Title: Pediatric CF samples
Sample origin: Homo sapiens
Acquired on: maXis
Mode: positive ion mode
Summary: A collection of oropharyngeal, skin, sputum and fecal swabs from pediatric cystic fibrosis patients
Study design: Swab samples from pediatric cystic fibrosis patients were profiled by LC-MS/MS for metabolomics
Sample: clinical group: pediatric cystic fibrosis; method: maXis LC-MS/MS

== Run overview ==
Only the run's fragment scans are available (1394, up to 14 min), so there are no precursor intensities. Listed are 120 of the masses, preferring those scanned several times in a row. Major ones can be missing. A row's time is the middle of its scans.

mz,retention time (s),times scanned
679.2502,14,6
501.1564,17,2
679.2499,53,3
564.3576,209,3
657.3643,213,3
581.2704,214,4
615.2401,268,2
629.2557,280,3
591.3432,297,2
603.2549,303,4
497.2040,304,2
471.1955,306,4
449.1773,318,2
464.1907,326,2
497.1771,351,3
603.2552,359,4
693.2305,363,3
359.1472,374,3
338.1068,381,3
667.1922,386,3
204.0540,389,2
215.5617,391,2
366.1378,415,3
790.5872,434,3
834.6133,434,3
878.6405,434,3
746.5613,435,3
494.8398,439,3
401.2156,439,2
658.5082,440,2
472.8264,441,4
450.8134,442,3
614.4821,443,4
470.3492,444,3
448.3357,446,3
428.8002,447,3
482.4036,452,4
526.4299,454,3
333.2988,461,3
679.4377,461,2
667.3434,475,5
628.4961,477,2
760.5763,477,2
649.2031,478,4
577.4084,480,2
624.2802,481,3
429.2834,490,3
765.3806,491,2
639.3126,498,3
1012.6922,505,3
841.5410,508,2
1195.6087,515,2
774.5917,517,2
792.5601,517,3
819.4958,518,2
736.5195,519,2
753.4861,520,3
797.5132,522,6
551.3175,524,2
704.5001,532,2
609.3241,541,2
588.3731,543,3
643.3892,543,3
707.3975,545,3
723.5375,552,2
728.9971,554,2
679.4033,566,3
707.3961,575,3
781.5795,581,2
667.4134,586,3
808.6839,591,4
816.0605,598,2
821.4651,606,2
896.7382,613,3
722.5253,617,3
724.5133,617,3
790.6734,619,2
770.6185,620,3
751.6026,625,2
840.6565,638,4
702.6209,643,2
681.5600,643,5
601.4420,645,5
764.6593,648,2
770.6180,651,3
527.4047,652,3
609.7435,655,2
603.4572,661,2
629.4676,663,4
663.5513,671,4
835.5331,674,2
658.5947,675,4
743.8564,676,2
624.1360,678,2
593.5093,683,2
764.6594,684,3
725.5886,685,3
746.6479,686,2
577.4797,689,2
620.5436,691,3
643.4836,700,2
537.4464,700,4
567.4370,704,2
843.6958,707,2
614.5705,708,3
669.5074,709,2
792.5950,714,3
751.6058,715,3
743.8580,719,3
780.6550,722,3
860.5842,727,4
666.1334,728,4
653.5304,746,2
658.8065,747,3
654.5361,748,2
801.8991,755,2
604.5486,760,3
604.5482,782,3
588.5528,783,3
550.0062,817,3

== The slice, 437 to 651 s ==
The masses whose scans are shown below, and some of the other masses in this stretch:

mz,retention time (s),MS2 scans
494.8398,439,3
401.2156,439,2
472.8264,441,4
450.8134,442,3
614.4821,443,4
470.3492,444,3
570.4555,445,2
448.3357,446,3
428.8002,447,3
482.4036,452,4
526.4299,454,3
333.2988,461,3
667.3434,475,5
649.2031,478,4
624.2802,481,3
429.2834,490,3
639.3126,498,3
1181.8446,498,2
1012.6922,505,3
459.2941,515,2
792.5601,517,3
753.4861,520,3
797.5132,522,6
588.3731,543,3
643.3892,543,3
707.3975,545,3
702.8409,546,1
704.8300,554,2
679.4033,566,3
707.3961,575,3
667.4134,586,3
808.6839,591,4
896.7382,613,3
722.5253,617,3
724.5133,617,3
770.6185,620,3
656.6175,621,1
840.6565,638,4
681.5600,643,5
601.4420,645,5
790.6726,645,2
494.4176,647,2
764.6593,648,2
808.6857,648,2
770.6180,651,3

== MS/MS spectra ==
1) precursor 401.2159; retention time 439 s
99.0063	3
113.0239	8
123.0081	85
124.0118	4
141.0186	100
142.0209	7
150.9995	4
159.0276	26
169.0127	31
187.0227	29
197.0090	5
Peaks explained: 169.0127 C7H5O5+, 141.0186 C6H5O4+. Likely formula C20H32O8 ([M+H]+, ion C20H33O8+). Confidence 0.92. Class: Carboxylic acids and derivatives.

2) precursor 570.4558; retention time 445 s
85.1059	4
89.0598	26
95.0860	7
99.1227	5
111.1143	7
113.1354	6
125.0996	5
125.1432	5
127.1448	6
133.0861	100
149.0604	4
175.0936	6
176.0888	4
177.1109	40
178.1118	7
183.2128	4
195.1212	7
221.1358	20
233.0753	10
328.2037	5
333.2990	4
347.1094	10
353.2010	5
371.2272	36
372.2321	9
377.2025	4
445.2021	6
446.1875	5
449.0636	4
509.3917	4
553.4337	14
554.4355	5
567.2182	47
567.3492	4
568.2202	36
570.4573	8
Likely formula C29H60O9 ([M+NH4]+, ion C29H64NO9+). Confidence 0.95. Class: Organooxygen compounds.
Ranked candidates for C29H60O9 [M+NH4]+:
- CCCCCCCCCCCCCOCCOCCOCCOCCOCCOCCOCCOCCO, p=0.41
- CC(C)CCCCCCCCCCOCCOCCOCCOCCOCCOCCOCCOCCO, p=0.05
- something else, p=0.54

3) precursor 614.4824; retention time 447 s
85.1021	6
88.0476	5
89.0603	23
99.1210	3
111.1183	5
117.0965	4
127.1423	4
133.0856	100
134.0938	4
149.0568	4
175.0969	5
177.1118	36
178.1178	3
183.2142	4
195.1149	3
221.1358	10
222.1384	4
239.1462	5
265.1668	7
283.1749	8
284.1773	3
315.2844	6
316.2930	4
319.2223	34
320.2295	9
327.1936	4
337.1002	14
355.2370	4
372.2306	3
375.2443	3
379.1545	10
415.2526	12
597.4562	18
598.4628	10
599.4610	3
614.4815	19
Likely formula C31H64O10 ([M+NH4]+, ion C31H68NO10+). Confidence 0.96. Class: Organooxygen compounds.
Ranked candidates for C31H64O10 [M+NH4]+:
- CCCCCCCCCCCCCOCCOCCOCCOCCOCCOCCOCCOCCOCCO, p=0.16
- CC(C)CCCCCCCCCCOCCOCCOCCOCCOCCOCCOCCOCCOCCO, p=0.05
- something else, p=0.79

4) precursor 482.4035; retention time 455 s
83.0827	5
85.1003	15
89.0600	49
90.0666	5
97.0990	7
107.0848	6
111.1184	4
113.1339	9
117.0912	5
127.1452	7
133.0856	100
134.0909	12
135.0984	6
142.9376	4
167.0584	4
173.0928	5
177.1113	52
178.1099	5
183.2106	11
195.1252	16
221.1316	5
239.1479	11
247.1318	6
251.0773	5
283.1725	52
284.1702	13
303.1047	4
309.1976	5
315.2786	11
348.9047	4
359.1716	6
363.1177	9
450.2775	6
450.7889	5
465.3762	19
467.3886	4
Peaks explained: 465.3762 C25H53O7+, 284.1702 C11H26NO7+, 183.2106 C13H27+, 85.1003 C6H13+. Likely formula C25H52O7 ([M+NH4]+, ion C25H56NO7+). Confidence 0.94. Class: Organooxygen compounds.

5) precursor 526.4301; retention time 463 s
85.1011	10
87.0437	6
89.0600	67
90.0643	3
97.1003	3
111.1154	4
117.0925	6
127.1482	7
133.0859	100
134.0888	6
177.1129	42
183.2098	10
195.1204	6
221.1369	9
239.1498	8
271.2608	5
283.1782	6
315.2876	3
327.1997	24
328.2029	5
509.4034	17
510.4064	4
Likely formula C27H56O8 ([M+NH4]+, ion C27H60NO8+). Confidence 0.94. Class: Organooxygen compounds.
Ranked candidates for C27H56O8 [M+NH4]+:
- CCCCCCCCCCCCCOCCOCCOCCOCCOCCOCCOCCO, p=0.19
- CCCCCCCCCCCC(C)OCCOCCOCCOCCOCCOCCOCCO (in silico), p=0.10
- something else, p=0.71

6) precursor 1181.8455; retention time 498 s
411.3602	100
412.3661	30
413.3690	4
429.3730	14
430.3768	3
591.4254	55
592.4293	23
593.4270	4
Assigned product ions: 429.3730 C29H49O2+, 411.3602 C29H47O+. The ion is C70H117O14+. Confidence 0.92. Class: Steroids and steroid derivatives.

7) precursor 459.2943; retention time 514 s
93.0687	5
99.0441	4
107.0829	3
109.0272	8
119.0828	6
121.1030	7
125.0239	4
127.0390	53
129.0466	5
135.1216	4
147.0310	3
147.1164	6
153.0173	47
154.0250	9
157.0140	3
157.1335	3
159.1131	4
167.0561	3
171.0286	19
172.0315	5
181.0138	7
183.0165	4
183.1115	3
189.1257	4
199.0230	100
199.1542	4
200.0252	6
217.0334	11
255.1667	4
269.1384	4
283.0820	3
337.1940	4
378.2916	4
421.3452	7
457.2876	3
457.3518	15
Assigned ions: 199.0230 C8H7O6+, 127.0390 C6H7O3+. Likely formula C24H42O8 ([M+H]+, ion C24H43O8+). Confidence 0.93.
Ranked candidates for C24H42O8 [M+H]+:
- tetrabutyl butane-1,2,3,4-tetracarboxylate, CCCCOC(=O)CC(C(=O)OCCCC)C(CC(=O)OCCCC)C(=O)OCCCC, p=0.09
- tetrakis(2-methylpropyl) butane-1,2,3,4-tetracarboxylate, CC(C)COC(=O)CC(C(=O)OCC(C)C)C(CC(=O)OCC(C)C)C(=O)OCC(C)C, p=0.04
- something else, p=0.87

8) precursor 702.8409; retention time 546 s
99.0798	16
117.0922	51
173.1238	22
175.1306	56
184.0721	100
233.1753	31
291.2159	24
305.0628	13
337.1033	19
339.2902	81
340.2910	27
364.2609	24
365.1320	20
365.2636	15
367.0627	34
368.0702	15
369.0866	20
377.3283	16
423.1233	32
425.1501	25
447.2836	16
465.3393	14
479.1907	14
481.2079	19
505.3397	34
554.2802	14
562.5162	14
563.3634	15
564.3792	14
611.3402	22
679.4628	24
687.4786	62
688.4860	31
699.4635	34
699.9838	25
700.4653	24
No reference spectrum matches. No confident formula.

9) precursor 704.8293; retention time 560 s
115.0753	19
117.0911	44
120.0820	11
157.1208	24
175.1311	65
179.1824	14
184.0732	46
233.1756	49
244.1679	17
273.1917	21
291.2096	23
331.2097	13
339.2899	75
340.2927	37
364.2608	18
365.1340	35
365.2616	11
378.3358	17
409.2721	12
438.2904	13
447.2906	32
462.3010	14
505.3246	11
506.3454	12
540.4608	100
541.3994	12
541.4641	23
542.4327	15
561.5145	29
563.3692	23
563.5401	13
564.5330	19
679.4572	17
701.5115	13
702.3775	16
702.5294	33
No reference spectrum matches. No confident formula. Small ions: 117.0911 C6H13O2+, 115.0753 C6H11O2+.

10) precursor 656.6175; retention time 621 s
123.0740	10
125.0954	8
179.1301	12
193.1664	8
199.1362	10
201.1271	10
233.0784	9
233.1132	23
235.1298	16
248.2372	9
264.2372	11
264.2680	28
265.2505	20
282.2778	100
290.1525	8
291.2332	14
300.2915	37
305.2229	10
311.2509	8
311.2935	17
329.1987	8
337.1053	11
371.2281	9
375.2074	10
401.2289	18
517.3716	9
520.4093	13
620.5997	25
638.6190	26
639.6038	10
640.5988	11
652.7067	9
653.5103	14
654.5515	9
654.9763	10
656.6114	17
Best ion formula, uncertain: C40H82NO5+.

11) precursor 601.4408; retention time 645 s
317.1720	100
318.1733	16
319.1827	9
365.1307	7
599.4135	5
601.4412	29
Best ion formula, uncertain: C37H61O6+. This scan alone may not settle the call.

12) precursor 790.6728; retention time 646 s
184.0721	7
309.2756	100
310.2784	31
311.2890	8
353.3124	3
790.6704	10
Best ion formula, uncertain: C45H92NO9+. This scan alone may not settle the call. Some main peaks are unassigned, so the spectrum may be mixed.

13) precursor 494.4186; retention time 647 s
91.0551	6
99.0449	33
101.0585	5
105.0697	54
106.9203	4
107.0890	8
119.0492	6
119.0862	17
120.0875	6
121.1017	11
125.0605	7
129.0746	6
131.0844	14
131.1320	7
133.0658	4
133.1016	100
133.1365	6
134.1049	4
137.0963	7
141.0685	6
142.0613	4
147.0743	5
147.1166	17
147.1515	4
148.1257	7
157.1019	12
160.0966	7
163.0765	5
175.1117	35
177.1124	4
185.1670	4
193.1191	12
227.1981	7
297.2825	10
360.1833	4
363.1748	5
Likely formula C30H52O4 ([M+NH4]+, ion C30H56NO4+). This scan alone may not settle the call. Confidence 0.76.

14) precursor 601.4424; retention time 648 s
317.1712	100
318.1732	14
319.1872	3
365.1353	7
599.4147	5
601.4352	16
Best ion formula, uncertain: C37H61O6+. This scan alone may not settle the call. Some main peaks are unassigned, so the spectrum may be mixed.

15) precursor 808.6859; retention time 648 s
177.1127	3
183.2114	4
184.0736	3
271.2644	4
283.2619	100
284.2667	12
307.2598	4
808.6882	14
[M+NH4]+ of C45H90O10; a weak lead is CCCCCCCCCCCCCCCC(=O)OCCOCCOCCOCCOCCOCCOCCOCCOCCCCCCCCCCCCC or something close to it. This scan alone may not settle the call. Confidence 0.70.

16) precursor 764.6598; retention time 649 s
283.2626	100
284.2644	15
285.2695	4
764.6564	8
Best ion formula, uncertain: C43H90NO9+. Confidence 0.66.
Ranked candidates for C43H86O9 [M+NH4]+:
- CCCCCCCCCCCCCCCC(=O)OCCOCCOCCOCCOCCOCCOCCOCCCCCCCCCCCCC, p=0.48
- something else, p=0.52

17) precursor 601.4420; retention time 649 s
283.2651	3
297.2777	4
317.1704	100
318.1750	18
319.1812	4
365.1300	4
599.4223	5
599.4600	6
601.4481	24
Best ion formula, uncertain: C37H61O6+. This scan alone may not settle the call. Some main peaks are unassigned, so the spectrum may be mixed.

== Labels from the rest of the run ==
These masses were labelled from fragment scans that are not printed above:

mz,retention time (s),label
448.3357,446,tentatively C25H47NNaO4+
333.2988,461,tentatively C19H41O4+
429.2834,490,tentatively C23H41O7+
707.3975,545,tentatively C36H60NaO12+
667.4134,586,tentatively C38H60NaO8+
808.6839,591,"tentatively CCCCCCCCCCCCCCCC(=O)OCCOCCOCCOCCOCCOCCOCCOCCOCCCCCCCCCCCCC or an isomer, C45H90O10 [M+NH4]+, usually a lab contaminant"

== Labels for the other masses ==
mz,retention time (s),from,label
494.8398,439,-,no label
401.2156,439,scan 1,probably C20H32O8 [M+H]+
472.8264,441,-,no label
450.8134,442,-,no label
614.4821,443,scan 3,"probably C31H64O10 [M+NH4]+, in a PEG-type series, so probably a contaminant"
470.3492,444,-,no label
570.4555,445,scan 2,"probably C29H60O9 [M+NH4]+, in a PEG-type series, so probably a contaminant"
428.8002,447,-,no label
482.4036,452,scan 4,"probably C25H52O7 [M+NH4]+, in a PEG-type series, so probably a contaminant"
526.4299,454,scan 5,"probably C27H56O8 [M+NH4]+, in a PEG-type series, so probably a contaminant"
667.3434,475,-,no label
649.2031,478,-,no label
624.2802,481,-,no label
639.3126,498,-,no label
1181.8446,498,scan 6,C70H117O14+
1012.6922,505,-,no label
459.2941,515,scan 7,probably C24H42O8 [M+H]+
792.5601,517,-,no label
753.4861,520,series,"probably a PEG-type polymer or detergent, one of a series with steps of C2H4O"
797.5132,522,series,"probably a PEG-type polymer or detergent, one of a series with steps of C2H4O"
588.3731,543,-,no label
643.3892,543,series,"probably a PEG-type polymer or detergent, one of a series with steps of C2H4O"
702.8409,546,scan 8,no label
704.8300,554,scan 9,no label
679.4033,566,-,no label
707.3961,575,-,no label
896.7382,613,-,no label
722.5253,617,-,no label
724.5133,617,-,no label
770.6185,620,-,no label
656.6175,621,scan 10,tentatively C40H82NO5+
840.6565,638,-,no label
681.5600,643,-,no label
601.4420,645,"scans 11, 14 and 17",tentatively C37H61O6+
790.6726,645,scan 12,tentatively C45H92NO9+ (the spectrum may be mixed)
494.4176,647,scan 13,probably C30H52O4 [M+NH4]+
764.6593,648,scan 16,tentatively C43H90NO9+
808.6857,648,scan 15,"tentatively CCCCCCCCCCCCCCCC(=O)OCCOCCOCCOCCOCCOCCOCCOCCOCCCCCCCCCCCCC or an isomer, C45H90O10 [M+NH4]+, usually a lab contaminant"
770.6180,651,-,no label